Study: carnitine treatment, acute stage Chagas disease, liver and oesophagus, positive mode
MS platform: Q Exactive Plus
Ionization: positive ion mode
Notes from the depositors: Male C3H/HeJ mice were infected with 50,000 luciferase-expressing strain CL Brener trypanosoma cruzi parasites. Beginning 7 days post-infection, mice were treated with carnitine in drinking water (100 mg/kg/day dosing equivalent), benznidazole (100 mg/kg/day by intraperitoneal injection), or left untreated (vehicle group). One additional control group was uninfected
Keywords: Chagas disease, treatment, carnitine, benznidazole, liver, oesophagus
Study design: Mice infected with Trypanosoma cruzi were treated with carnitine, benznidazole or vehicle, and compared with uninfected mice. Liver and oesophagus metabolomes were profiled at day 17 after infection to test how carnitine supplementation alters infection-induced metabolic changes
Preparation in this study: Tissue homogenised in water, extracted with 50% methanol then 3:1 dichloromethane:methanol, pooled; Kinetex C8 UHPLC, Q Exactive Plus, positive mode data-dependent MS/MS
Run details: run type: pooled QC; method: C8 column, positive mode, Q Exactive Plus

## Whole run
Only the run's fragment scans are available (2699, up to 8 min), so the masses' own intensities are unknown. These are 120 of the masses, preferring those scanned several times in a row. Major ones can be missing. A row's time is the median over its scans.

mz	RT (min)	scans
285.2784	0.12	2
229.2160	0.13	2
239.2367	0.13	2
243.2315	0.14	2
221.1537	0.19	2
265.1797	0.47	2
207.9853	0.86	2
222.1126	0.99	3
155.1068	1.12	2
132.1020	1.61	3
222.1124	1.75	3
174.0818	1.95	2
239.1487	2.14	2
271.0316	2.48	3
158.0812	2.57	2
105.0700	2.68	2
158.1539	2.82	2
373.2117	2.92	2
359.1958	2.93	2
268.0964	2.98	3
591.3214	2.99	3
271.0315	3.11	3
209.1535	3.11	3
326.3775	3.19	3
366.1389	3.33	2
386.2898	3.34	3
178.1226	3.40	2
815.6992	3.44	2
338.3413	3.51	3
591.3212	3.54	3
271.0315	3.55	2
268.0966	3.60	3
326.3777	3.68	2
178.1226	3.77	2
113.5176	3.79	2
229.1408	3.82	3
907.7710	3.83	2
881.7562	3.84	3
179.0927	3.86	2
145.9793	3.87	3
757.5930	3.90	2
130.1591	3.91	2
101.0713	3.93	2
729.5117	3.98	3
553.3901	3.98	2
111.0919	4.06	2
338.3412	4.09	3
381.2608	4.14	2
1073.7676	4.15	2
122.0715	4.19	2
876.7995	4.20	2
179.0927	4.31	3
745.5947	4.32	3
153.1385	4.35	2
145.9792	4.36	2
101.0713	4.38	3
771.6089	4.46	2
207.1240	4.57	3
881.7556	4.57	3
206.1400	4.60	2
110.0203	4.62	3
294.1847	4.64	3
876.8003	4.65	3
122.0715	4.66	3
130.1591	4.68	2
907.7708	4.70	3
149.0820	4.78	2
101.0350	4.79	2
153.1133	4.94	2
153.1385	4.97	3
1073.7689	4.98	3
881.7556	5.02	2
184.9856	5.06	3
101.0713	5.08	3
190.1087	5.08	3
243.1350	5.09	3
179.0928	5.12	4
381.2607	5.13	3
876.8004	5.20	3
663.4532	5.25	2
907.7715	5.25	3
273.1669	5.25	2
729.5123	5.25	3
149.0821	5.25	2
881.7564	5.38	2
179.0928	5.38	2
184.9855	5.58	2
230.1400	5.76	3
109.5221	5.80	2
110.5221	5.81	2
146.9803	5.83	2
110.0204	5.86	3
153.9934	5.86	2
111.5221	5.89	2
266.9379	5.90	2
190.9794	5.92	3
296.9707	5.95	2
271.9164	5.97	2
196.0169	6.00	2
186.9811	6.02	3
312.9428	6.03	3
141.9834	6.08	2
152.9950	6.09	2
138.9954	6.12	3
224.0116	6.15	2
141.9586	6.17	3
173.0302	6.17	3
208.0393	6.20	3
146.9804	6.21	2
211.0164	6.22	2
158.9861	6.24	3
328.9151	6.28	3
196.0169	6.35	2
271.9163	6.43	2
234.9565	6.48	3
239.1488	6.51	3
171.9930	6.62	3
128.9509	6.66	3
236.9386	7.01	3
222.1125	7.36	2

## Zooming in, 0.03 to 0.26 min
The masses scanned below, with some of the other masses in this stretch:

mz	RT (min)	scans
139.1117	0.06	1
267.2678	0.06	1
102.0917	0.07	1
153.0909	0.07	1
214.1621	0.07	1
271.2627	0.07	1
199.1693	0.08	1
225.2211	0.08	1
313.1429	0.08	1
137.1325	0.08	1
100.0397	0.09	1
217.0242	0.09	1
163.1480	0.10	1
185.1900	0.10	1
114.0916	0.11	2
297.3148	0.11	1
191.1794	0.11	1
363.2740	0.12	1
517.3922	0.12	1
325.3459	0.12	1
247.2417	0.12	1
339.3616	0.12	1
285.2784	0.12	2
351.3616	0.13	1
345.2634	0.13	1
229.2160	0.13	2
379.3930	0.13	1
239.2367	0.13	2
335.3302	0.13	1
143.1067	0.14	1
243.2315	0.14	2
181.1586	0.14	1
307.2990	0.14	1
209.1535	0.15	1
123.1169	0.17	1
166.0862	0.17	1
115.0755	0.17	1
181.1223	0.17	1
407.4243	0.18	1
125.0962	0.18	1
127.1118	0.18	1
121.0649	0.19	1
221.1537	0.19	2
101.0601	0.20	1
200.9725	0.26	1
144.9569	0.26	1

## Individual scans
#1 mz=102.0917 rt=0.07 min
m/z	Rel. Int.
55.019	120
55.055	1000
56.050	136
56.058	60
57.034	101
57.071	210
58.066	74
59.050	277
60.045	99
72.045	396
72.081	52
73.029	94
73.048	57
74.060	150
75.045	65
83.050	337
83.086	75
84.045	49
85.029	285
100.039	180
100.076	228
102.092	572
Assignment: Ion formula C5H12NO+; adduct and structure open.
Peaks: m/z 102.092 C5H12NO+ (precursor) | m/z 74.060 C3H8NO+ (loss of C2H4) | m/z 72.081 C4H10N+ (loss of CH2O) | m/z 72.045 C3H6NO+ (loss of C2H6) | m/z 60.045 C2H6NO+ (loss of C3H6) | m/z 59.050 C3H7O+ (loss of C2H5N) | m/z 58.066 C3H8N+ (loss of C2H4O) | m/z 57.071 C4H9+ (loss of CH3NO) | m/z 57.034 C3H5O+ (loss of C2H7N) | m/z 56.050 C3H6N+ (loss of C2H6O) | m/z 55.055 C4H7+ (loss of CH5NO) | m/z 55.019 C3H3O+

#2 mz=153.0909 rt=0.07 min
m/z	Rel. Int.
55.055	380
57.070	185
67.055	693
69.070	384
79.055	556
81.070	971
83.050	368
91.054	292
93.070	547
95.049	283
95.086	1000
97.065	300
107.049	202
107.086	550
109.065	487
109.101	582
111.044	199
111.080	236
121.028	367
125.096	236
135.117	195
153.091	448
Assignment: Ion formula C9H13O2+; adduct and structure open.
Chance of each structure for C9H12O2 [M+H]+: 2-Propenyl 2,4-hexadienoate, C=CCOC(=O)C=CC=CC, p=0.09 | [(2Z,4Z)-hepta-2,4,6-trienyl] acetate, C=CC=CC=CCOC(C)=O, p=0.04 | none of these, p=0.87
Peaks: m/z 153.091 C9H13O2+ (precursor) | m/z 125.096 C8H13O+ (loss of CO) | m/z 111.080 C7H11O+ (loss of C2H2O) | m/z 111.044 C6H7O2+ (loss of C3H6) | m/z 109.101 C8H13+ (loss of CO2) | m/z 109.065 C7H9O+ (loss of C2H4O) | m/z 107.086 C8H11+ (loss of CH2O2) | m/z 107.049 C7H7O+ (loss of C2H6O) | m/z 97.065 C6H9O+ (loss of C3H4O) | m/z 95.086 C7H11+ (loss of C2H2O2) | m/z 95.049 C6H7O+ (loss of C3H6O) | m/z 93.070 C7H9+ (loss of C2H4O2) | m/z 91.054 C7H7+ (loss of C2H6O2) | m/z 83.050 C5H7O+ (loss of C4H6O) | m/z 81.070 C6H9+ (loss of C3H4O2) | m/z 79.055 C6H7+ (loss of C3H6O2) | m/z 69.070 C5H9+ (loss of C4H4O2) | m/z 67.055 C5H7+ (loss of C4H6O2) | m/z 57.070 C4H9+ (loss of C5H4O2) | m/z 55.055 C4H7+ (loss of C5H6O2)

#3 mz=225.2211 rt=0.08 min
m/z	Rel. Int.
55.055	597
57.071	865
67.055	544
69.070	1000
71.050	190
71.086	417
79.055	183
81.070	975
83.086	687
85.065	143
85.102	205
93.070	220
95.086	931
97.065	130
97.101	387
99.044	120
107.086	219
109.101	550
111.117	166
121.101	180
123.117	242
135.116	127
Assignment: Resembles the [M+H]+ spectrum of FA 14:1 (m/z 227.2006); the precursor differs by +CH2 -O. (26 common, 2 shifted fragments) Ion C15H29O+, neutral C15H28O. The link is tentative.
Peaks: m/z 123.117 C9H15+ (loss of C6H14O) | m/z 121.101 C9H13+ | m/z 111.117 C8H15+ (loss of C7H14O) | m/z 109.101 C8H13+ (loss of C7H16O) | m/z 107.086 C8H11+ | m/z 97.101 C7H13+ (loss of C8H16O) | m/z 97.065 C6H9O+ (loss of C9H20) | m/z 95.086 C7H11+ (loss of C8H18O) | m/z 93.070 C7H9+ | m/z 85.102 C6H13+ (loss of C9H16O) | m/z 85.065 C5H9O+ (loss of C10H20) | m/z 83.086 C6H11+ (loss of C9H18O) | m/z 81.070 C6H9+ (loss of C9H20O) | m/z 79.055 C6H7+ | m/z 71.086 C5H11+ (loss of C10H18O) | m/z 71.050 C4H7O+ (loss of C11H22) | m/z 69.070 C5H9+ (loss of C10H20O) | m/z 67.055 C5H7+ (loss of C10H22O) | m/z 57.071 C4H9+ (loss of C11H20O) | m/z 55.055 C4H7+ (loss of C11H22O)

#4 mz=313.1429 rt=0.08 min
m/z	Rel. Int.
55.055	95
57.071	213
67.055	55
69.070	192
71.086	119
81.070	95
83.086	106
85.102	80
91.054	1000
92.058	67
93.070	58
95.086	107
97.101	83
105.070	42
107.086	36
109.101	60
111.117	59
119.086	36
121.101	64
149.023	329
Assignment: Ion formula C19H21O4+; adduct and structure open.
Peaks: m/z 149.023 C8H5O3+ (loss of C11H16O) | m/z 121.101 C9H13+ (loss of C10H8O4) | m/z 111.117 C8H15+ | m/z 109.101 C8H13+ | m/z 105.070 C8H9+ | m/z 97.101 C7H13+ | m/z 95.086 C7H11+ | m/z 93.070 C7H9+ | m/z 91.054 C7H7+ | m/z 85.102 C6H13+ | m/z 83.086 C6H11+ | m/z 81.070 C6H9+ | m/z 71.086 C5H11+ | m/z 69.070 C5H9+ | m/z 67.055 C5H7+ | m/z 57.071 C4H9+ | m/z 55.055 C4H7+

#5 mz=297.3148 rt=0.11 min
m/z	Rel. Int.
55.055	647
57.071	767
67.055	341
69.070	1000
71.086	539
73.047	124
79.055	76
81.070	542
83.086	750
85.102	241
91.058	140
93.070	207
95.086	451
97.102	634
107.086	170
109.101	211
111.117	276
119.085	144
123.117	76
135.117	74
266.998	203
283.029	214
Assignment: Ion formula C20H41O+; adduct and structure open.
Peaks: m/z 123.117 C9H15+ | m/z 111.117 C8H15+ (loss of C12H26O) | m/z 109.101 C8H13+ | m/z 97.102 C7H13+ | m/z 95.086 C7H11+ | m/z 85.102 C6H13+ | m/z 83.086 C6H11+ | m/z 81.070 C6H9+ | m/z 71.086 C5H11+ | m/z 69.070 C5H9+ | m/z 67.055 C5H7+ | m/z 57.071 C4H9+ | m/z 55.055 C4H7+

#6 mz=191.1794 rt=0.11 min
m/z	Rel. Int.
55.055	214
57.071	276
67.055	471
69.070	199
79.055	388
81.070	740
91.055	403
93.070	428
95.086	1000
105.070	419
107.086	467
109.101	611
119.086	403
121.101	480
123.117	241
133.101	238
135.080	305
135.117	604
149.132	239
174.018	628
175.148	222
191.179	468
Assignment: Ion formula C14H23+; adduct and structure open.
Peaks: m/z 191.179 C14H23+ (precursor) | m/z 175.148 C13H19+ (loss of CH4) | m/z 149.132 C11H17+ (loss of C3H6) | m/z 135.117 C10H15+ (loss of C4H8) | m/z 133.101 C10H13+ (loss of C4H10) | m/z 123.117 C9H15+ (loss of C5H8) | m/z 121.101 C9H13+ (loss of C5H10) | m/z 119.086 C9H11+ (loss of C5H12) | m/z 109.101 C8H13+ (loss of C6H10) | m/z 107.086 C8H11+ (loss of C6H12) | m/z 105.070 C8H9+ (loss of C6H14) | m/z 95.086 C7H11+ (loss of C7H12) | m/z 93.070 C7H9+ (loss of C7H14) | m/z 91.055 C7H7+ (loss of C7H16) | m/z 81.070 C6H9+ (loss of C8H14) | m/z 79.055 C6H7+ (loss of C8H16) | m/z 69.070 C5H9+ (loss of C9H14) | m/z 67.055 C5H7+ (loss of C9H16) | m/z 57.071 C4H9+ (loss of C10H14) | m/z 55.055 C4H7+ (loss of C10H16)

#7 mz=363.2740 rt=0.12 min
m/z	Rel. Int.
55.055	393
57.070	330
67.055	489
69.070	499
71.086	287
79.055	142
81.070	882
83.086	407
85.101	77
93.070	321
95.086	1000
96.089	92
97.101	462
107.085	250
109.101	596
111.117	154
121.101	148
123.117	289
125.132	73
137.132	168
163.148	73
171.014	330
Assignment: Ion formula probably C19H39O6+. This spectrum alone may not be enough to confirm it.
Peaks: m/z 163.148 C12H19+ | m/z 137.132 C10H17+ | m/z 125.132 C9H17+ | m/z 123.117 C9H15+ | m/z 121.101 C9H13+ | m/z 111.117 C8H15+ | m/z 109.101 C8H13+ | m/z 107.085 C8H11+ | m/z 97.101 C7H13+ | m/z 95.086 C7H11+ | m/z 93.070 C7H9+ | m/z 85.101 C6H13+ | m/z 83.086 C6H11+ | m/z 81.070 C6H9+ | m/z 79.055 C6H7+ | m/z 71.086 C5H11+ | m/z 69.070 C5H9+ | m/z 67.055 C5H7+ | m/z 57.070 C4H9+ | m/z 55.055 C4H7+

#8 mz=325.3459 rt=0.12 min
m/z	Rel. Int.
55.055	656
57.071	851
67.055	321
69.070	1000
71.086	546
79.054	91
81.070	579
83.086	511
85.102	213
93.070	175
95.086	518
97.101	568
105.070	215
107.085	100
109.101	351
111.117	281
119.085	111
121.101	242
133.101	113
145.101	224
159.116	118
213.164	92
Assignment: Ion C22H45O+, likely [M+H]+ of C22H44O; structure open.
Peaks: m/z 111.117 C8H15+ | m/z 109.101 C8H13+ | m/z 97.101 C7H13+ | m/z 95.086 C7H11+ | m/z 85.102 C6H13+ | m/z 83.086 C6H11+ | m/z 81.070 C6H9+ | m/z 71.086 C5H11+ | m/z 69.070 C5H9+ | m/z 67.055 C5H7+ | m/z 57.071 C4H9+ | m/z 55.055 C4H7+

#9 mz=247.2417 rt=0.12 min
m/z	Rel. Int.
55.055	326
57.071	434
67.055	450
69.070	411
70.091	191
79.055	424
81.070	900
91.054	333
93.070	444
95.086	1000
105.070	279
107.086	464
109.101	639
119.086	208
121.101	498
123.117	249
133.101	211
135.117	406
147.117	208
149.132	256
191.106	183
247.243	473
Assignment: Ion formula C18H31+; adduct and structure open.
Peaks: m/z 247.243 C18H31+ (precursor) | m/z 149.132 C11H17+ (loss of C7H14) | m/z 147.117 C11H15+ (loss of C7H16) | m/z 135.117 C10H15+ (loss of C8H16) | m/z 133.101 C10H13+ (loss of C8H18) | m/z 123.117 C9H15+ (loss of C9H16) | m/z 121.101 C9H13+ (loss of C9H18) | m/z 119.086 C9H11+ (loss of C9H20) | m/z 109.101 C8H13+ (loss of C10H18) | m/z 107.086 C8H11+ (loss of C10H20) | m/z 105.070 C8H9+ (loss of C10H22) | m/z 95.086 C7H11+ (loss of C11H20) | m/z 93.070 C7H9+ (loss of C11H22) | m/z 91.054 C7H7+ (loss of C11H24) | m/z 81.070 C6H9+ (loss of C12H22) | m/z 79.055 C6H7+ (loss of C12H24) | m/z 69.070 C5H9+ (loss of C13H22) | m/z 67.055 C5H7+ (loss of C13H24) | m/z 57.071 C4H9+ (loss of C14H22) | m/z 55.055 C4H7+ (loss of C14H24)

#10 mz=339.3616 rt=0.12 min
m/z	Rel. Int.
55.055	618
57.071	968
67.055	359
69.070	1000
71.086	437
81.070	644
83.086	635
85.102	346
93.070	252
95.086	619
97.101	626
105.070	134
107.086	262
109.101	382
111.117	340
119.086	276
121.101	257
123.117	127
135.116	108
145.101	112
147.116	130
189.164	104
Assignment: Ion C23H47O+, likely [M+H]+ of C23H46O; structure open.
Peaks: m/z 123.117 C9H15+ | m/z 111.117 C8H15+ | m/z 109.101 C8H13+ | m/z 97.101 C7H13+ | m/z 95.086 C7H11+ | m/z 85.102 C6H13+ | m/z 83.086 C6H11+ | m/z 81.070 C6H9+ | m/z 71.086 C5H11+ | m/z 69.070 C5H9+ | m/z 67.055 C5H7+ | m/z 57.071 C4H9+ | m/z 55.055 C4H7+

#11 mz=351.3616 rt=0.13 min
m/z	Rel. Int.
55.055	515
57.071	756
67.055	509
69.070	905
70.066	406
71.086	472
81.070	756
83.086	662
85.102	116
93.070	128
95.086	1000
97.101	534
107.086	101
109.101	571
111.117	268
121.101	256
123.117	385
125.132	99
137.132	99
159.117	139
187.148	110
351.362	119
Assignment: Fragments with one fitting formula: 137.132 C10H17+, 125.132 C9H17+, 123.117 C9H15+, 121.101 C9H13+, 111.117 C8H15+, 109.101 C8H13+, 107.086 C8H11+, 97.101 C7H13+, 95.086 C7H11+, 93.070 C7H9+, 85.102 C6H13+, 83.086 C6H11+, 81.070 C6H9+, 71.086 C5H11+, 69.070 C5H9+, 67.055 C5H7+, 57.071 C4H9+, 55.055 C4H7+.

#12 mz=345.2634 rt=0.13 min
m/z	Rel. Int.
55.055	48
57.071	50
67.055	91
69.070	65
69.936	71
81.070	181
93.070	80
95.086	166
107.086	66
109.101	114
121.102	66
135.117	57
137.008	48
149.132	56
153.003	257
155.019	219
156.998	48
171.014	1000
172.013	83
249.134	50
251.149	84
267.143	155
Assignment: Ion formula probably C19H37O5+. This spectrum alone may not be enough to confirm it. Much of the strong signal is not assigned to this ion.

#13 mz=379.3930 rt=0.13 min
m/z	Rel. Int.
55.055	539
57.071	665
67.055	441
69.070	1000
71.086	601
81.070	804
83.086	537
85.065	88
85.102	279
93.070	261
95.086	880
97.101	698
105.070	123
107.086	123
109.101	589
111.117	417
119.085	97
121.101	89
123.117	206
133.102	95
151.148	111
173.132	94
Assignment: Ion formula C26H51O+; adduct and structure open.
Chance of each structure for C26H50O [M+H]+: hexacos-3-en-2-one, CCCCCCCCCCCCCCCCCCCCCCC=CC(C)=O, p=0.42 | none of these, p=0.58
Peaks: m/z 151.148 C11H19+ | m/z 123.117 C9H15+ | m/z 121.101 C9H13+ | m/z 111.117 C8H15+ | m/z 109.101 C8H13+ | m/z 107.086 C8H11+ | m/z 97.101 C7H13+ | m/z 95.086 C7H11+ | m/z 93.070 C7H9+ | m/z 85.102 C6H13+ | m/z 85.065 C5H9O+ | m/z 83.086 C6H11+ | m/z 81.070 C6H9+ | m/z 71.086 C5H11+ | m/z 69.070 C5H9+ | m/z 67.055 C5H7+ | m/z 57.071 C4H9+ | m/z 55.055 C4H7+

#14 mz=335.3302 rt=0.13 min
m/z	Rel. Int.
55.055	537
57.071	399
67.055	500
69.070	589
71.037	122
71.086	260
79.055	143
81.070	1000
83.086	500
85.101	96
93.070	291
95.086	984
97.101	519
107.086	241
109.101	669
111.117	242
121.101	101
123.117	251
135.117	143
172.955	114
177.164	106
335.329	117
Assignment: Ion formula C23H43O+; adduct and structure open.
Peaks: m/z 335.329 C23H43O+ (precursor) | m/z 177.164 C13H21+ (loss of C10H22O) | m/z 135.117 C10H15+ | m/z 123.117 C9H15+ | m/z 121.101 C9H13+ | m/z 111.117 C8H15+ | m/z 109.101 C8H13+ | m/z 107.086 C8H11+ | m/z 97.101 C7H13+ | m/z 95.086 C7H11+ | m/z 93.070 C7H9+ | m/z 85.101 C6H13+ | m/z 83.086 C6H11+ | m/z 81.070 C6H9+ | m/z 79.055 C6H7+ | m/z 71.086 C5H11+ | m/z 69.070 C5H9+ | m/z 67.055 C5H7+ | m/z 57.071 C4H9+ | m/z 55.055 C4H7+

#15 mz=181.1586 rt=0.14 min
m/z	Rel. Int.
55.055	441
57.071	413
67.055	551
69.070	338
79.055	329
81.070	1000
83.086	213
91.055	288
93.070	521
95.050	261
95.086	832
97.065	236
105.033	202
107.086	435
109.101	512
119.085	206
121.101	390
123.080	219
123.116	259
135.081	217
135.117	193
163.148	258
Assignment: Ion formula C12H21O+; adduct and structure open.
Peaks: m/z 163.148 C12H19+ (loss of H2O) | m/z 135.117 C10H15+ (loss of C2H6O) | m/z 123.116 C9H15+ (loss of C3H6O) | m/z 123.080 C8H11O+ (loss of C4H10) | m/z 121.101 C9H13+ (loss of C3H8O) | m/z 119.085 C9H11+ | m/z 109.101 C8H13+ (loss of C4H8O) | m/z 107.086 C8H11+ (loss of C4H10O) | m/z 97.065 C6H9O+ (loss of C6H12) | m/z 95.086 C7H11+ (loss of C5H10O) | m/z 95.050 C6H7O+ (loss of C6H14) | m/z 93.070 C7H9+ (loss of C5H12O) | m/z 91.055 C7H7+ | m/z 83.086 C6H11+ (loss of C6H10O) | m/z 81.070 C6H9+ (loss of C6H12O) | m/z 79.055 C6H7+ (loss of C6H14O) | m/z 69.070 C5H9+ (loss of C7H12O) | m/z 67.055 C5H7+ (loss of C7H14O) | m/z 57.071 C4H9+ (loss of C8H12O) | m/z 55.055 C4H7+ (loss of C8H14O)

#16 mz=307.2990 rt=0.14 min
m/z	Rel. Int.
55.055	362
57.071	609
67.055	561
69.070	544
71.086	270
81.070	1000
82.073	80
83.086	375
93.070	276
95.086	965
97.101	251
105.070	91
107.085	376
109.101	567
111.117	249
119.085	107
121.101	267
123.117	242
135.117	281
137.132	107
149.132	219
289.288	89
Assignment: Ion formula C21H39O+; adduct and structure open.
Peaks: m/z 289.288 C21H37+ (loss of H2O) | m/z 149.132 C11H17+ (loss of C10H22O) | m/z 137.132 C10H17+ (loss of C11H22O) | m/z 135.117 C10H15+ (loss of C11H24O) | m/z 123.117 C9H15+ (loss of C12H24O) | m/z 121.101 C9H13+ (loss of C12H26O) | m/z 119.085 C9H11+ | m/z 111.117 C8H15+ (loss of C13H24O) | m/z 109.101 C8H13+ (loss of C13H26O) | m/z 107.085 C8H11+ | m/z 105.070 C8H9+ | m/z 97.101 C7H13+ | m/z 95.086 C7H11+ | m/z 93.070 C7H9+ | m/z 83.086 C6H11+ | m/z 81.070 C6H9+ | m/z 71.086 C5H11+ | m/z 69.070 C5H9+ | m/z 67.055 C5H7+ | m/z 57.071 C4H9+ | m/z 55.055 C4H7+

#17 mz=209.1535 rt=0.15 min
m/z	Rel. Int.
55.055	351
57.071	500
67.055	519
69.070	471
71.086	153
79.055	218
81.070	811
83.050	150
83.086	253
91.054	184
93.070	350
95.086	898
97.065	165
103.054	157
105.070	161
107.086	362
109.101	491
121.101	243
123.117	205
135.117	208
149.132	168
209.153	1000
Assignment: Ion formula C13H21O2+; adduct and structure open.
Peaks: m/z 209.153 C13H21O2+ (precursor) | m/z 149.132 C11H17+ (loss of C2H4O2) | m/z 135.117 C10H15+ (loss of C3H6O2) | m/z 123.117 C9H15+ (loss of C4H6O2) | m/z 121.101 C9H13+ (loss of C4H8O2) | m/z 109.101 C8H13+ (loss of C5H8O2) | m/z 107.086 C8H11+ (loss of C5H10O2) | m/z 105.070 C8H9+ (loss of C5H12O2) | m/z 103.054 C8H7+ | m/z 97.065 C6H9O+ (loss of C7H12O) | m/z 95.086 C7H11+ (loss of C6H10O2) | m/z 93.070 C7H9+ (loss of C6H12O2) | m/z 91.054 C7H7+ (loss of C6H14O2) | m/z 83.086 C6H11+ (loss of C7H10O2) | m/z 83.050 C5H7O+ (loss of C8H14O) | m/z 81.070 C6H9+ (loss of C7H12O2) | m/z 79.055 C6H7+ (loss of C7H14O2) | m/z 71.086 C5H11+ (loss of C8H10O2) | m/z 69.070 C5H9+ (loss of C8H12O2) | m/z 67.055 C5H7+ (loss of C8H14O2) | m/z 57.071 C4H9+ (loss of C9H12O2) | m/z 55.055 C4H7+ (loss of C9H14O2)

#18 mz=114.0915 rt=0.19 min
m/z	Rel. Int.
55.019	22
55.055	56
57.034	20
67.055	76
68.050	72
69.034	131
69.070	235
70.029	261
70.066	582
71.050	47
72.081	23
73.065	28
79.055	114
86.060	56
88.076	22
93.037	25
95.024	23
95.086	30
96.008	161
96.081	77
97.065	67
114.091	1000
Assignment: Ion formula C6H12NO+; adduct and structure open.
Peaks: m/z 114.091 C6H12NO+ (precursor) | m/z 97.065 C6H9O+ (loss of NH3) | m/z 96.081 C6H10N+ (loss of H2O) | m/z 86.060 C4H8NO+ (loss of C2H4) | m/z 79.055 C6H7+ (loss of H2O + NH3) | m/z 73.065 C4H9O+ (loss of C2H3N) | m/z 71.050 C4H7O+ (loss of C2H5N) | m/z 70.066 C4H8N+ (loss of C2H4O) | m/z 70.029 C3H4NO+ (loss of C3H8) | m/z 69.070 C5H9+ (loss of CH3NO) | m/z 69.034 C4H5O+ (loss of C2H7N) | m/z 68.050 C4H6N+ (loss of C2H6O) | m/z 67.055 C5H7+ (loss of CH5NO) | m/z 55.055 C4H7+ (loss of C2H5NO)

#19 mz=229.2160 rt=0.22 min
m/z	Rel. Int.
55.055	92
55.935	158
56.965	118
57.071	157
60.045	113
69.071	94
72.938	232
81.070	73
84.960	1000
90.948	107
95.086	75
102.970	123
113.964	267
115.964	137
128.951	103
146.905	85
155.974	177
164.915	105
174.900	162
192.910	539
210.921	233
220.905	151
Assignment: Ion formula probably C14H29O2+. Much of the strong signal is not assigned to this ion.

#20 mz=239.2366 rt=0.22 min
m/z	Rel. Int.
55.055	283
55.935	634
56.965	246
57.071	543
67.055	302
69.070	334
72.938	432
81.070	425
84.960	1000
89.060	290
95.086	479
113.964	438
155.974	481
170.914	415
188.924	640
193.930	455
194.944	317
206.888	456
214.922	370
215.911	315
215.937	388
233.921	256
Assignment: Ion C16H31O+, likely [M+H]+ of C16H30O; structure open. Much of the strong signal is not assigned to this ion.

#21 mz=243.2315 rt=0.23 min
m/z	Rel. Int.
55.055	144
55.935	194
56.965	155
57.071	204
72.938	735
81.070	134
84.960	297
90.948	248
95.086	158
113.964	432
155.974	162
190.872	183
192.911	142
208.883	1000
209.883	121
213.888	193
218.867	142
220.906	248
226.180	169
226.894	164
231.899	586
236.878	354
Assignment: Ion C15H31O2+, likely [M+H]+ of C15H30O2; structure open. Much of the strong signal is not assigned to this ion.

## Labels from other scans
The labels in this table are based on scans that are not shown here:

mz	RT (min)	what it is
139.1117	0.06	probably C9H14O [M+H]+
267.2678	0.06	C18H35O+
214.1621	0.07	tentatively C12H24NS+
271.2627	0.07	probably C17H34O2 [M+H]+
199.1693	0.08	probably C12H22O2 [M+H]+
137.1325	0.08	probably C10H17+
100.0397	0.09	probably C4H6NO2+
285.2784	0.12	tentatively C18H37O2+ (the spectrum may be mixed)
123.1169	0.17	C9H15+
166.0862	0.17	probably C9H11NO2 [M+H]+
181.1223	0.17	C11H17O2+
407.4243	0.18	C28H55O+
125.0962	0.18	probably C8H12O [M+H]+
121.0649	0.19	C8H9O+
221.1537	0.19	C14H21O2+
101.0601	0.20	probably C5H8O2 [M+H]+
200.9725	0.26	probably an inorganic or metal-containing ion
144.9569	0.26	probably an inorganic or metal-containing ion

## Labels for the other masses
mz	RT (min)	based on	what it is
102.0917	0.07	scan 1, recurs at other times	C5H12NO+ (perhaps background, or a peak's tail)
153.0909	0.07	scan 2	C9H13O2+
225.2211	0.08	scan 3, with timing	probably [M+H-H2O]+ of the molecule that gives 243.2315 (C15H30O2)
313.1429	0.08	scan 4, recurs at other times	C19H21O4+ (perhaps background, or a peak's tail)
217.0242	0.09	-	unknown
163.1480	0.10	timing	probably [M+H-2H2O]+ of the molecule that gives 199.1693 (C12H22O2)
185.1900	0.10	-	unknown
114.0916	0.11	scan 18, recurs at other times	C6H12NO+ (perhaps background, or a peak's tail)
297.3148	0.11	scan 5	C20H41O+
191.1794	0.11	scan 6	C14H23+
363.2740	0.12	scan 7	tentatively C19H39O6+
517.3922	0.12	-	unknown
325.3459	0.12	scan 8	probably C22H44O [M+H]+
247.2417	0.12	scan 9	C18H31+
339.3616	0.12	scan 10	probably C23H46O [M+H]+
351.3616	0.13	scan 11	unknown
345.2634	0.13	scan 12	tentatively C19H37O5+ (the spectrum may be mixed)
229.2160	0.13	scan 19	tentatively C14H29O2+ (the spectrum may be mixed)
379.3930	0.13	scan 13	C26H51O+
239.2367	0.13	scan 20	probably C16H30O [M+H]+ (the spectrum may be mixed)
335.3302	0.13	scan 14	C23H43O+
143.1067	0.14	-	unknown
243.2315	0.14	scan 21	probably C15H30O2 [M+H]+ (the spectrum may be mixed)
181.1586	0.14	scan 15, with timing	probably [M+H-H2O]+ of the molecule that gives 199.1693 (C12H22O2)
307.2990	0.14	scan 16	C21H39O+
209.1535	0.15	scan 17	C13H21O2+
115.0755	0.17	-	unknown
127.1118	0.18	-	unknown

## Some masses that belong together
- At 0.08 min, 3 masses probably come from one molecule, C12H22O2: 199.1693 [M+H]+, 181.1586 [M+H-H2O]+ and 163.1480 [M+H-2H2O]+.
- At 0.14 min, 2 masses probably come from one molecule, C15H30O2: 243.2315 [M+H]+ and 225.2211 [M+H-H2O]+.